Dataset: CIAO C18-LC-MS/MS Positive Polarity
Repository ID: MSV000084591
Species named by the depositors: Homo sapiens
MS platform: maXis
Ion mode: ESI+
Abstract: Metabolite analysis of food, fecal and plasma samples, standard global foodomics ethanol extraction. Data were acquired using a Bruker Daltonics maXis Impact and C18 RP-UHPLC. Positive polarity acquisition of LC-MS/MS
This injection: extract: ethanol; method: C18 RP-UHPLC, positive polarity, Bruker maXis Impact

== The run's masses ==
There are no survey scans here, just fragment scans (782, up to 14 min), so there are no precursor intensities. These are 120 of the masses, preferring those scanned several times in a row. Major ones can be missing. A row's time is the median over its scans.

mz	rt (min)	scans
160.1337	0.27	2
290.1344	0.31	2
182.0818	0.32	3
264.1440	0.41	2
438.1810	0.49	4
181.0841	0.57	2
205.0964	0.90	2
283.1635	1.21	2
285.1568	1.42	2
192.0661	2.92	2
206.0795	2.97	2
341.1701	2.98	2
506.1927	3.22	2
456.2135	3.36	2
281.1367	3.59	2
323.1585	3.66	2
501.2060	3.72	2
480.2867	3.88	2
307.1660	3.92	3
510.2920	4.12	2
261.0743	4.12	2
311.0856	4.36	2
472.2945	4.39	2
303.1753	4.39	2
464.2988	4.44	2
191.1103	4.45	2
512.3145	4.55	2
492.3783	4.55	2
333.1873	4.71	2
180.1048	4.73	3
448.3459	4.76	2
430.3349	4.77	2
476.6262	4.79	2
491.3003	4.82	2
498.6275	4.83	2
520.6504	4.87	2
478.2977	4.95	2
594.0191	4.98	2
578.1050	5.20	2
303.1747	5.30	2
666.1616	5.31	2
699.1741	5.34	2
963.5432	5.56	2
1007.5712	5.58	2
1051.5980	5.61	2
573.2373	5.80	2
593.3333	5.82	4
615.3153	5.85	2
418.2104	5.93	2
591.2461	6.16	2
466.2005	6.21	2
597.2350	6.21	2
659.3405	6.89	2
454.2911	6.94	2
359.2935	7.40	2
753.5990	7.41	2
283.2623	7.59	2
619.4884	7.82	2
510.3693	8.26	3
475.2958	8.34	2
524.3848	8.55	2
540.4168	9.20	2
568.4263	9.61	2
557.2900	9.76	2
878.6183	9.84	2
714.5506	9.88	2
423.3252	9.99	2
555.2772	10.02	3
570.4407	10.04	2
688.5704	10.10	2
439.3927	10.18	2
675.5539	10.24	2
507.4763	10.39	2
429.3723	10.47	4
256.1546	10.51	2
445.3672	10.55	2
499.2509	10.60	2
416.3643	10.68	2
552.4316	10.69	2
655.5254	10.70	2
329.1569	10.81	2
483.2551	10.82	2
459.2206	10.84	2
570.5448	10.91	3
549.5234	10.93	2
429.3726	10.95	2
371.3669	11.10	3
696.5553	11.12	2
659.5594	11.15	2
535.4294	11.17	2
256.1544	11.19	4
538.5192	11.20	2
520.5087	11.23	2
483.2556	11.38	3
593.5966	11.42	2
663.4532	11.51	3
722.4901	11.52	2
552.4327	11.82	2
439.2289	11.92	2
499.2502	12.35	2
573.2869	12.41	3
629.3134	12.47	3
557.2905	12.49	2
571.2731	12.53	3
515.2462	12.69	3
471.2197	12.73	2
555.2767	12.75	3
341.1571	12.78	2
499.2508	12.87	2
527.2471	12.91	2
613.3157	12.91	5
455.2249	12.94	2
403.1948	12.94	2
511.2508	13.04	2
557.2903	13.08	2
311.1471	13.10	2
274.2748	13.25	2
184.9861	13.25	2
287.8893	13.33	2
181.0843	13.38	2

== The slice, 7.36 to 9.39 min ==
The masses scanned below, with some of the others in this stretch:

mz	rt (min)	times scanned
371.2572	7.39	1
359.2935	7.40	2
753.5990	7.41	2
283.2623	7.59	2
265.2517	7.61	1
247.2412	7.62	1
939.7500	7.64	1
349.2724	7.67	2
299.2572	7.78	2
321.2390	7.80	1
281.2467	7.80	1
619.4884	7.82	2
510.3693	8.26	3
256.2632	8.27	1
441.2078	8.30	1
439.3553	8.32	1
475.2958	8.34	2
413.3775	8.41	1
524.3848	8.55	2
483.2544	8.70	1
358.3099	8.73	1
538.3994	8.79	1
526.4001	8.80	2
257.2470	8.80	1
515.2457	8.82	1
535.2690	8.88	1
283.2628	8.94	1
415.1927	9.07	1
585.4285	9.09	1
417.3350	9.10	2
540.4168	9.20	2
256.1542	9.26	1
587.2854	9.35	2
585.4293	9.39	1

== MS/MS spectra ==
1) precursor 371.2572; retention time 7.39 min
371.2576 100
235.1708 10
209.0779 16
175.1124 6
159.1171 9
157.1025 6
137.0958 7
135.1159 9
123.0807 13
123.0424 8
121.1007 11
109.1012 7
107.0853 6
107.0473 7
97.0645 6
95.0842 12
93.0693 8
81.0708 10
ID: Ion formula probably C24H35O3+. (p = 0.79).
Annotated peaks: 371.2576: precursor | 235.1708: C15H23O2+ (C9H12O lost) | 175.1124: C12H15O+ (C12H20O2 lost) | 159.1171: C12H15+ | 157.1025: C12H13+ | 137.0958: C9H13O+ | 135.1159: C10H15+ | 121.1007: C9H13+ | 109.1012: C8H13+ | 107.0853: C8H11+ | 107.0473: C7H7O+ | 97.0645: C6H9O+ | 95.0842: C7H11+ | 93.0693: C7H9+ | 81.0708: C6H9+

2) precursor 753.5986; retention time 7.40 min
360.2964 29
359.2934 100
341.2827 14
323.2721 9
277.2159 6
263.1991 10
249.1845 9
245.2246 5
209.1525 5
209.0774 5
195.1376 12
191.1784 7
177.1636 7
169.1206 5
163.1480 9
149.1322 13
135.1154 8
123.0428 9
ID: Ion formula C48H81O6+; adduct and structure open. (p = 1.00). Likely class: Steroids and steroid derivatives.
Annotated peaks: 359.2934: C24H39O2+ | 341.2827: C24H37O+ | 323.2721: C24H35+ | 277.2159: C18H29O2+ | 263.1991: C17H27O2+ | 249.1845: C16H25O2+ | 245.2246: C18H29+ | 209.1525: C13H21O2+ | 195.1376: C12H19O2+ | 191.1784: C14H23+ | 177.1636: C13H21+ | 169.1206: C10H17O2+ | 163.1480: C12H19+ | 149.1322: C11H17+ | 135.1154: C10H15+

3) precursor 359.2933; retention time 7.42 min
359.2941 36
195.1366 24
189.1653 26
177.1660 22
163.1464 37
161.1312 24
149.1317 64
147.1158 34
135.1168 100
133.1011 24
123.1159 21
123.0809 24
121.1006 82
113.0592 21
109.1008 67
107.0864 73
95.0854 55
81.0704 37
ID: Ion formula C24H39O2+; adduct and structure open. This scan alone may not settle the call. (p = 0.94).
Annotated peaks: 359.2941: precursor | 195.1366: C12H19O2+ (C12H20 lost) | 189.1653: C14H21+ (C10H18O2 lost) | 163.1464: C12H19+ (C12H20O2 lost) | 161.1312: C12H17+ (C12H22O2 lost) | 149.1317: C11H17+ | 147.1158: C11H15+ | 135.1168: C10H15+ | 133.1011: C10H13+ | 123.1159: C9H15+ | 121.1006: C9H13+ | 113.0592: C6H9O2+ | 109.1008: C8H13+ | 107.0864: C8H11+ | 95.0854: C7H11+ | 81.0704: C6H9+

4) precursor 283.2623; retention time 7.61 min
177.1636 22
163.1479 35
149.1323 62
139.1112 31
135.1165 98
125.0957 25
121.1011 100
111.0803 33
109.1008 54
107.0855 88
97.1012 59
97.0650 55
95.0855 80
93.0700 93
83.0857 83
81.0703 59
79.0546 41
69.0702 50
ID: Ion formula C18H35O2+; adduct and structure open. (p = 1.00).
Annotated peaks: 149.1323: C11H17+ | 139.1112: C9H15O+ (C9H20O lost) | 135.1165: C10H15+ | 125.0957: C8H13O+ (C10H22O lost) | 121.1011: C9H13+ | 111.0803: C7H11O+ (C11H24O lost) | 109.1008: C8H13+ (C10H22O2 lost) | 107.0855: C8H11+ | 97.1012: C7H13+ (C11H22O2 lost) | 97.0650: C6H9O+ (C12H26O lost) | 95.0855: C7H11+ (C11H24O2 lost) | 93.0700: C7H9+ | 83.0857: C6H11+ | 81.0703: C6H9+ | 79.0546: C6H7+ | 69.0702: C5H9+

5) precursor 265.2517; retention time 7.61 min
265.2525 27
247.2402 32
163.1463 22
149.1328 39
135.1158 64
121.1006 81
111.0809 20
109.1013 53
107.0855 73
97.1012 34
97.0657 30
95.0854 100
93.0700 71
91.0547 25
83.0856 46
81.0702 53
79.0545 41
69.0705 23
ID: Ion formula C18H33O+; adduct and structure open. (p = 1.00).
Annotated peaks: 265.2525: precursor | 247.2402: C18H31+ (H2O lost) | 163.1463: C12H19+ (C6H14O lost) | 149.1328: C11H17+ (C7H16O lost) | 135.1158: C10H15+ (C8H18O lost) | 121.1006: C9H13+ (C9H20O lost) | 111.0809: C7H11O+ (C11H22 lost) | 109.1013: C8H13+ (C10H20O lost) | 107.0855: C8H11+ (C10H22O lost) | 97.1012: C7H13+ (C11H20O lost) | 97.0657: C6H9O+ (C12H24 lost) | 95.0854: C7H11+ (C11H22O lost) | 93.0700: C7H9+ (C11H24O lost) | 91.0547: C7H7+ | 83.0856: C6H11+ (C12H22O lost) | 81.0702: C6H9+ (C12H24O lost) | 79.0545: C6H7+ (C12H26O lost) | 69.0705: C5H9+ (C13H24O lost)

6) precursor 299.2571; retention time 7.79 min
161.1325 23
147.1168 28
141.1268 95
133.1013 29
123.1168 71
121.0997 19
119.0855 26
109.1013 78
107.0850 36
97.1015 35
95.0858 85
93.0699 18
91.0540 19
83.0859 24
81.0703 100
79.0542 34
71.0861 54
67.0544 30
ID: Tentatively 10-Oxooctadecanoic acid, CCCCCCCCC(=O)CCCCCCCCC(=O)O (C18H34O3, [M+H]+). (p = 0.65). Likely class: Fatty Acyls.
Ranked candidates for C18H34O3 [M+H]+: 10-Oxooctadecanoic acid, CCCCCCCCC(=O)CCCCCCCCC(=O)O: 0.65 | something else: 0.35
Annotated peaks: 161.1325: C12H17+ | 147.1168: C11H15+ | 141.1268: C9H17O+ (C9H18O2 lost) | 133.1013: C10H13+ | 123.1168: C9H15+ (C9H20O3 lost) | 121.0997: C9H13+ | 119.0855: C9H11+ | 109.1013: C8H13+ (C10H22O3 lost) | 107.0850: C8H11+ | 97.1015: C7H13+ | 95.0858: C7H11+ | 93.0699: C7H9+ | 91.0540: C7H7+ | 83.0859: C6H11+ | 81.0703: C6H9+ | 79.0542: C6H7+ | 71.0861: C5H11+ | 67.0544: C5H7+

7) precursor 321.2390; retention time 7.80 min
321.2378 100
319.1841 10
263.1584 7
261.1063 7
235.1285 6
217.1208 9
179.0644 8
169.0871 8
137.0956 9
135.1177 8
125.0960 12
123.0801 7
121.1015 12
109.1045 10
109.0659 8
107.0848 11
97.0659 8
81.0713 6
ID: Elutes with scan 6, and together they fit one molecule, C18H34O3, as [M+H]+ there and [M+Na]+ here. Tentatively 10-Oxooctadecanoic acid, CCCCCCCCC(=O)CCCCCCCCC(=O)O (C18H34O3, [M+Na]+). This ion alone may not settle the call. (p = 0.59).
Annotated peaks: 321.2378: precursor | 235.1285: C12H20NaO3+ (C6H14 lost) | 137.0956: C9H13O+ | 135.1177: C10H15+ | 125.0960: C8H13O+ (C10H21NaO2 lost) | 121.1015: C9H13+ | 109.0659: C7H9O+ | 97.0659: C6H9O+ | 81.0713: C6H9+

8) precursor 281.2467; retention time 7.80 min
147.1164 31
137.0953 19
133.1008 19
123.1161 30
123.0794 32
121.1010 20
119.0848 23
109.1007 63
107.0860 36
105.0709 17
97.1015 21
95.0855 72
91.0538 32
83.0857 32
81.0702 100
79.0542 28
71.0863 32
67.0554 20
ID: Comes out with scan 6, and the two masses fit one molecule, C18H34O3, as [M+H]+ there and [M+H-H2O]+ here. Tentatively the lipid FA 18:1;O (C18H34O3, [M+H-H2O]+). (p = 0.57).
Annotated peaks: 147.1164: C11H15+ | 137.0953: C9H13O+ (C9H20O lost) | 133.1008: C10H13+ | 123.1161: C9H15+ (C9H18O2 lost) | 121.1010: C9H13+ (C9H20O2 lost) | 119.0848: C9H11+ | 109.1007: C8H13+ (C10H20O2 lost) | 107.0860: C8H11+ (C10H22O2 lost) | 105.0709: C8H9+ | 97.1015: C7H13+ (C11H20O2 lost) | 95.0855: C7H11+ (C11H22O2 lost) | 91.0538: C7H7+ | 83.0857: C6H11+ (C12H22O2 lost) | 81.0702: C6H9+ | 79.0542: C6H7+ | 71.0863: C5H11+ | 67.0554: C5H7+

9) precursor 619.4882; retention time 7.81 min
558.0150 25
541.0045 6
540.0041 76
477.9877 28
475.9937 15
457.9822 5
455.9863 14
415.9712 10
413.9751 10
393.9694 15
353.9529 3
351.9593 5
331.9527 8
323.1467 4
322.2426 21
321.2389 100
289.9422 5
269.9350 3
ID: Comes out with scan 6, and the two masses fit one molecule, C18H34O3, as [M+H]+ there and [2M+Na]+ here. So this ion is probably C36H68NaO6+.

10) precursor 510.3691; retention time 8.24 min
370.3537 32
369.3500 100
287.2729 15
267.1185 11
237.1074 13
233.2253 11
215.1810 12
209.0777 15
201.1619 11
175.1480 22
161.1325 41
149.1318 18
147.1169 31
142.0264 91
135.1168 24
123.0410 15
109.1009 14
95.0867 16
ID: [M+H]+ of C29H52NO4P; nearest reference CC(C)CCCC(C)C1CCC2C3CC=C4CC(OP(=O)(O)OCCN)CCC4(C)C3CCC12C, or a close isomer.
Annotated peaks: 369.3500: C27H45+ (C2H8NO4P lost) | 287.2729: C21H35+ | 233.2253: C17H29+ | 215.1810: C16H23+ | 201.1619: C15H21+ | 175.1480: C13H19+ | 161.1325: C12H17+ | 149.1318: C11H17+ | 147.1169: C11H15+ | 142.0264: C2H9NO4P+ | 135.1168: C10H15+ | 109.1009: C8H13+ | 95.0867: C7H11+

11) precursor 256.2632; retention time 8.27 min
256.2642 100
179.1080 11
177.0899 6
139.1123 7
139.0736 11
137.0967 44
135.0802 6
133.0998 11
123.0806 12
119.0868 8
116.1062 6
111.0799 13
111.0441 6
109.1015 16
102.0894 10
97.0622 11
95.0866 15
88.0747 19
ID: Ion formula C16H34NO+; adduct and structure open. Possibly formed in the source.

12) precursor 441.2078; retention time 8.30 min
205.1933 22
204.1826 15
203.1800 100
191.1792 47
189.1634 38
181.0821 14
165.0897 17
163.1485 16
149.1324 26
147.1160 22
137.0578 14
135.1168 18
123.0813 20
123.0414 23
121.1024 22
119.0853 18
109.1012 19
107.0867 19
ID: Ion formula probably C22H33O9+. The call may need more than this one scan. (p = 0.65).
Annotated peaks: 205.1933: C15H25+ | 203.1800: C15H23+ | 191.1792: C14H23+ | 189.1634: C14H21+ | 165.0897: C10H13O2+ | 163.1485: C12H19+ | 149.1324: C11H17+ | 147.1160: C11H15+ | 135.1168: C10H15+ | 121.1024: C9H13+ | 119.0853: C9H11+ | 109.1012: C8H13+ | 107.0867: C8H11+

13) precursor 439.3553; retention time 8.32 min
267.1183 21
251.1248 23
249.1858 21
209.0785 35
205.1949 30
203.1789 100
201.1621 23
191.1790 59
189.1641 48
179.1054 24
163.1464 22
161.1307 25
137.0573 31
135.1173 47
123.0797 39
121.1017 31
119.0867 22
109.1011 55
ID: Ion formula probably C30H47O2+. (p = 0.86).
Ranked candidates for C30H48O3 [M+H-H2O]+: Ursolic acid (Malol), CC1CC(C(=O)O)C2CCC3(C)C(=CCC4C5(C)CCC(O)C(C)(C)C5CCC43C)C2C1C: 0.07 | Ursolic acid, CC1CCC2(C(=O)O)CCC3(C)C(=CCC4C5(C)CCC(O)C(C)(C)C5CCC43C)C2C1C: 0.06 | Oleanolic acid, CC1(C)CCC2(C(=O)O)CCC3(C)C(=CCC4C5(C)CCC(O)C(C)(C)C5CCC43C)C2C1: 0.06 | Betulinic Acid, C=C(C)C1CCC2(C(=O)O)CCC3(C)C(CCC4C5(C)CCC(O)C(C)(C)C5CCC43C)C12: 0.05 | Dulcioic acid, CC1C(C(=O)O)CCC2(C)CCC3(C)C(=CCC4C5(C)CCC(O)C(C)(C)C5CCC43C)C12: 0.04 | something else: 0.72
Annotated peaks: 249.1858: C16H25O2+ (C14H22 lost) | 205.1949: C15H25+ | 203.1789: C15H23+ | 201.1621: C15H21+ | 191.1790: C14H23+ | 189.1641: C14H21+ | 179.1054: C11H15O2+ | 163.1464: C12H19+ | 161.1307: C12H17+ | 135.1173: C10H15+ | 121.1017: C9H13+ | 119.0867: C9H11+ | 109.1011: C8H13+

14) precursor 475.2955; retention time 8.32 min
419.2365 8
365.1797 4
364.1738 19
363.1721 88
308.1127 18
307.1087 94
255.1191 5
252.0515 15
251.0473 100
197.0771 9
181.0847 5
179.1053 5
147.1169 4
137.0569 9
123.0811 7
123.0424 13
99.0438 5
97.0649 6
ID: C28H44O4P+; most likely C28H43O4P as [M+H]+. No structure assigned. (p = 0.88).
Ranked candidates for C28H43O4P [M+H]+: bis(2,4-ditert-butylphenyl) hydrogen phosphate, CC(C)(C)c1ccc(OP(=O)(O)Oc2ccc(C(C)(C)C)cc2C(C)(C)C)c(C(C)(C)C)c1: 0.44 | bis(2,6-ditert-butylphenyl) hydrogen phosphate, CC(C)(C)c1cccc(C(C)(C)C)c1OP(=O)(O)Oc1c(C(C)(C)C)cccc1C(C)(C)C: 0.07 | bis(4-tert-butylphenyl) 2-ethylhexyl phosphate, CCCCC(CC)COP(=O)(Oc1ccc(C(C)(C)C)cc1)Oc1ccc(C(C)(C)C)cc1: 0.04 | CC(C)(C)CC(C)(C)c1ccc(OP(=O)(O)Oc2ccc(C(C)(C)CC(C)(C)C)cc2)cc1: 0.03 | something else: 0.42
Annotated peaks: 419.2365: C24H36O4P+ (C4H8 lost) | 363.1721: C20H28O4P+ (C8H16 lost) | 307.1087: C16H20O4P+ (C12H24 lost) | 255.1191: C20H15+ | 147.1169: C11H15+ | 97.0649: C6H9O+

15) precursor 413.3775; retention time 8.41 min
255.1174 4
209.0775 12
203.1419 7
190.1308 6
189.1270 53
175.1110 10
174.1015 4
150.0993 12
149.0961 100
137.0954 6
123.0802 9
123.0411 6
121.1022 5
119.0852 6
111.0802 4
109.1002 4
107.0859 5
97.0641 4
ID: [M+H-H2O]+ of C29H50O2; a weak lead is alpha-Tocopherol, Cc1c(C)c2c(c(C)c1O)CCC(C)(CCCC(C)CCCC(C)CCCC(C)C)O2 or something close to it. The call may need more than this one scan. (p = 0.64).
Annotated peaks: 203.1419: C14H19O+ | 189.1270: C13H17O+ | 175.1110: C12H15O+ | 149.0961: C10H13O+ | 137.0954: C9H13O+ | 121.1022: C9H13+ | 119.0852: C9H11+ | 107.0859: C8H11+ | 97.0641: C6H9O+

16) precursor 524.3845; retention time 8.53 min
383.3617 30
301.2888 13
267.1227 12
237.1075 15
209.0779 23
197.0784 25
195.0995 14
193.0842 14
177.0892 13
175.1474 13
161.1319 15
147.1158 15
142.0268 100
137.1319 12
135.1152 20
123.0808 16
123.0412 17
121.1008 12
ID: Ion formula probably C30H55NO4P+. This scan alone may not settle the call.

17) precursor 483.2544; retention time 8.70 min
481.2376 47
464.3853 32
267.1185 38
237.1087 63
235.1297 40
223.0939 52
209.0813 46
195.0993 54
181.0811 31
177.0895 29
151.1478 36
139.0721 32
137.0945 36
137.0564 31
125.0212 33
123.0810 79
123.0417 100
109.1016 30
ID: By mass alone: 109.1016 C8H13+. No confident formula. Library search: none.

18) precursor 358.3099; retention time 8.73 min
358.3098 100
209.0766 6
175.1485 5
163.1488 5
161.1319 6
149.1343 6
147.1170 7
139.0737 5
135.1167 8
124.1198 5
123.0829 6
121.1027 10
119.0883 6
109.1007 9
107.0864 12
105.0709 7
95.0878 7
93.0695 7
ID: Ion formula probably C24H40NO+. This scan alone may not settle the call. (p = 0.77).
Annotated peaks: 358.3098: precursor | 175.1485: C13H19+ (C11H21NO lost) | 163.1488: C12H19+ (C12H21NO lost) | 161.1319: C12H17+ (C12H23NO lost) | 147.1170: C11H15+ | 135.1167: C10H15+ | 121.1027: C9H13+ | 109.1007: C8H13+ | 107.0864: C8H11+ | 105.0709: C8H9+ | 93.0695: C7H9+

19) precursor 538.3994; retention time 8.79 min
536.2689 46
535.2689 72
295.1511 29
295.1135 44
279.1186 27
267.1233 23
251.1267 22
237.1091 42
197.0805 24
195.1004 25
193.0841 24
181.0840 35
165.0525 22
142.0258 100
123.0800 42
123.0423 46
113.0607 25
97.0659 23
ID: No confident formula. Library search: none.

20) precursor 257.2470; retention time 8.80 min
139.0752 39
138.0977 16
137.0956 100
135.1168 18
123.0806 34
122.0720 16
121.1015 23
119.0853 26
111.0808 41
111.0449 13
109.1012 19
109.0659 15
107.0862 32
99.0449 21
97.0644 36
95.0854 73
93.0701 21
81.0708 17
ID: C16H33O2+; most likely C16H32O2 as [M+H]+. No structure assigned.

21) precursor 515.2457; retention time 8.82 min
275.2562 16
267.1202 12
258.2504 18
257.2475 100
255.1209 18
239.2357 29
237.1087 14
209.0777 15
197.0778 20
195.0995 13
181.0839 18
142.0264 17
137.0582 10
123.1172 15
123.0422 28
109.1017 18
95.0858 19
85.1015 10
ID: By mass alone: 123.1172 C9H15+, 109.1017 C8H13+, 85.1015 C6H13+. Ranked ion formulas (unconfirmed): C20H39N2O13+ 0.09. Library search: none.

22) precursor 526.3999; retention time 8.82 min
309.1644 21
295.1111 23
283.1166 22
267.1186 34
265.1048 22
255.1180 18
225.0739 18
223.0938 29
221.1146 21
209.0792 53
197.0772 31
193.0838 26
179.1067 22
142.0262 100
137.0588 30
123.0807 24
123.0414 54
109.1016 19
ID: By mass alone: 109.1016 C8H13+. No confident formula. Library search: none.

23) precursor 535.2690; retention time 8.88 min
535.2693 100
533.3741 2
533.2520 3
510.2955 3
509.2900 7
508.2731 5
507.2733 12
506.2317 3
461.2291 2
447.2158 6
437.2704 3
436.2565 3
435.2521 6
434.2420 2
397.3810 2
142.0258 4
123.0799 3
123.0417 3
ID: Mass differences fit CO to 507.2733. No confident formula. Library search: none.

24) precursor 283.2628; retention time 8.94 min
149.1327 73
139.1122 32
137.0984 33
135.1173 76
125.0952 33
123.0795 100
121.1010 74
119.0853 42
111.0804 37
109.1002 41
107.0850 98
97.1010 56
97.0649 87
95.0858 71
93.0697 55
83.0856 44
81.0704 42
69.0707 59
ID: C18H35O2+; most likely C18H34O2 as [M+H]+. No structure assigned. (p = 0.82).
Annotated peaks: 149.1327: C11H17+ | 139.1122: C9H15O+ (C9H20O lost) | 135.1173: C10H15+ | 125.0952: C8H13O+ (C10H22O lost) | 121.1010: C9H13+ | 119.0853: C9H11+ | 111.0804: C7H11O+ (C11H24O lost) | 109.1002: C8H13+ (C10H22O2 lost) | 107.0850: C8H11+ | 97.1010: C7H13+ (C11H22O2 lost) | 97.0649: C6H9O+ (C12H26O lost) | 95.0858: C7H11+ (C11H24O2 lost) | 93.0697: C7H9+ | 83.0856: C6H11+ | 81.0704: C6H9+ | 69.0707: C5H9+

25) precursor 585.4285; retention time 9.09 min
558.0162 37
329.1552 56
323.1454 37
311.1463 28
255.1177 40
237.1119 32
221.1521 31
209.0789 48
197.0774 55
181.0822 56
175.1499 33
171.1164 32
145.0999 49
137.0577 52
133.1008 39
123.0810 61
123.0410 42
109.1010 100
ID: C40H57O3+; most likely C40H56O3 as [M+H]+. No structure assigned. (p = 0.80).
Ranked candidates for C40H56O3 [M+H]+: capsanthin, CC(C=CC=C(C)C=CC(=O)C1(C)CC(O)CC1(C)C)=CC=CC=C(C)C=CC=C(C)C=CC1=C(C)CC(O)CC1(C)C: 0.22 | CC(=O)CCCC(C)(C)C(=O)C=CC(C)=CC=CC(C)=CC=CC=C(C)C=CC=C(C)C=CC12OC1(C)CCCC2(C)C: 0.13 | 4-Hydroxylutein, CC(C=CC=C(C)C=CC1=C(C)C(O)C(O)CC1(C)C)=CC=CC=C(C)C=CC=C(C)C=CC1C(C)=CC(O)CC1(C)C: 0.05 | something else: 0.60
Annotated peaks: 329.1552: C23H21O2+ | 311.1463: C23H19O+ | 255.1177: C20H15+ | 221.1521: C14H21O2+ | 175.1499: C13H19+ | 171.1164: C13H15+ | 145.0999: C11H13+ | 133.1008: C10H13+ | 109.1010: C8H13+

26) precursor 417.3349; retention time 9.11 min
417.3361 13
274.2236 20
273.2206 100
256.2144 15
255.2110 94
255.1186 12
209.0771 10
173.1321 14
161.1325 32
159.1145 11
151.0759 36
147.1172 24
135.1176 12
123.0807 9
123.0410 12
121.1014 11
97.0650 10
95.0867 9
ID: Tentative: Tigogenin (C27H44O3, [M+H]+), C1CC(O)CC2CCC3C(CCC4(C)C3CC3OC5(CCC(C)CO5)C(C)C34)C12C, or a close isomer.
Annotated peaks: 417.3361: precursor | 273.2206: C19H29O+ (C8H16O2 lost) | 255.2110: C19H27+ (C8H18O3 lost) | 173.1321: C13H17+ | 161.1325: C12H17+ | 147.1172: C11H15+ | 135.1176: C10H15+ | 121.1014: C9H13+ | 97.0650: C6H9O+ | 95.0867: C7H11+

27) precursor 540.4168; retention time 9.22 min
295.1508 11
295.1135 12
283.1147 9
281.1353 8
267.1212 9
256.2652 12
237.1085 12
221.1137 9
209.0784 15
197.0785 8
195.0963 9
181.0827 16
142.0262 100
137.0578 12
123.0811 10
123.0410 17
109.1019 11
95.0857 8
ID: By mass alone: 109.1019 C8H13+. No confident formula. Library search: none.

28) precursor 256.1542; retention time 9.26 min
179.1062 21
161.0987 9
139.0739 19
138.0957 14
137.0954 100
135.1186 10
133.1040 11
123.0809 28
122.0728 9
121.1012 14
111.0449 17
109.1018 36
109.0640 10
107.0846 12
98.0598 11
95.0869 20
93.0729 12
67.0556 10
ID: Ion formula C13H22NO4+; adduct and structure open. (p = 0.97).
Annotated peaks: 179.1062: C11H15O2+ (C2H7NO2 lost) | 139.0739: C8H11O2+ (C5H11NO2 lost) | 137.0954: C9H13O+ (C4H9NO3 lost) | 135.1186: C10H15+ (C3H7NO4 lost) | 121.1012: C9H13+ (C4H9NO4 lost) | 111.0449: C6H7O2+ (C7H15NO2 lost) | 109.1018: C8H13+ (C5H9NO4 lost) | 109.0640: C7H9O+ (C6H13NO3 lost) | 107.0846: C8H11+ (C5H11NO4 lost) | 98.0598: C5H8NO+ (C8H14O3 lost) | 95.0869: C7H11+ (C6H11NO4 lost) | 67.0556: C5H7+ (C8H15NO4 lost)

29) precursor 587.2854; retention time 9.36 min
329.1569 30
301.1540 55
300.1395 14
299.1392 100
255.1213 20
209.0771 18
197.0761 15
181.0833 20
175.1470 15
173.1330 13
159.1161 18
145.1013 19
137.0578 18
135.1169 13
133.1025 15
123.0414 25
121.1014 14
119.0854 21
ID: Ion formula probably C33H39N4O6+. This scan alone may not settle the call. (p = 0.71).
Ranked candidates for C33H38N4O6 [M+H]+: C=CC1=C(C)C(=O)NC1=Cc1[nH]c(Cc2[nH]c(CC3=NC(=O)C(CC)=C3C)c(C)c2CCC(=O)O)c(CCC(=O)O)c1C: 0.27 | something else: 0.73
Annotated peaks: 301.1540: C17H21N2O3+ | 300.1395: C21H18NO+ | 299.1392: C17H19N2O3+ | 209.0771: C6H13N2O6+ | 197.0761: C5H13N2O6+ | 181.0833: C5H13N2O5+ | 175.1470: C13H19+ | 173.1330: C13H17+ | 159.1161: C12H15+ | 145.1013: C11H13+ | 135.1169: C10H15+ | 133.1025: C10H13+ | 121.1014: C9H13+ | 119.0854: C9H11+

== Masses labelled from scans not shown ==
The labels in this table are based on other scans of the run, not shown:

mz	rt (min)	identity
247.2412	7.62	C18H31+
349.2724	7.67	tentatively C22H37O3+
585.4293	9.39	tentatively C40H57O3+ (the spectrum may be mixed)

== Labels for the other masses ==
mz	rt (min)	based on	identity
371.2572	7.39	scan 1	tentatively C24H35O3+
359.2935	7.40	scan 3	probably C24H39O2+
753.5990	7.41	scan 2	C48H81O6+
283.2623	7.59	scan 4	C18H35O2+
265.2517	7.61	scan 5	C18H33O+
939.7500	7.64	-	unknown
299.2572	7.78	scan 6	tentatively 10-Oxooctadecanoic acid, C18H34O3 [M+H]+
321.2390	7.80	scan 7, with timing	probably [M+Na]+ of the molecule that gives 299.2572 (tentatively 10-Oxooctadecanoic acid)
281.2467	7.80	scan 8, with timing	probably [M+H-H2O]+ of the molecule that gives 299.2572 (tentatively 10-Oxooctadecanoic acid)
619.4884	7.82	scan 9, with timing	probably [2M+Na]+ of the molecule that gives 299.2572 (tentatively 10-Oxooctadecanoic acid)
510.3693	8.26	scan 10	tentatively CC(C)CCCC(C)C1CCC2C3CC=C4CC(OP(=O)(O)OCCN)CCC4(C)C3CCC12C or an isomer, C29H52NO4P [M+H]+
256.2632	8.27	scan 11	probably C16H34NO+
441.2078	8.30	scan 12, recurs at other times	tentatively C22H33O9+ (perhaps background, or a peak's tail)
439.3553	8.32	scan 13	tentatively C30H47O2+
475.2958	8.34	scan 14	probably C28H43O4P [M+H]+
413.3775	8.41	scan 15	tentatively alpha-Tocopherol or an isomer, C29H50O2 [M+H-H2O]+
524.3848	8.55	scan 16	tentatively C30H55NO4P+
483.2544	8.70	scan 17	unknown
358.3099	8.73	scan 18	tentatively C24H40NO+
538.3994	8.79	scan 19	unknown
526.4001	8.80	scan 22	unknown
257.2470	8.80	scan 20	probably C16H32O2 [M+H]+
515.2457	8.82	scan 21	unknown
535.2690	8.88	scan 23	unknown
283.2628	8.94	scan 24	probably C18H34O2 [M+H]+
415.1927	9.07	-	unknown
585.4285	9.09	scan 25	probably C40H56O3 [M+H]+
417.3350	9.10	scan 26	tentatively Tigogenin or an isomer, C27H44O3 [M+H]+
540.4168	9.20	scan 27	unknown
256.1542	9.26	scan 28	C13H22NO4+
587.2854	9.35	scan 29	tentatively C33H39N4O6+

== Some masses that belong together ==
- At 7.78 min, 4 masses probably come from one molecule, tentatively 10-Oxooctadecanoic acid (C18H34O3): 299.2572 [M+H]+, 321.2390 [M+Na]+, 281.2467 [M+H-H2O]+ and 619.4884 [2M+Na]+.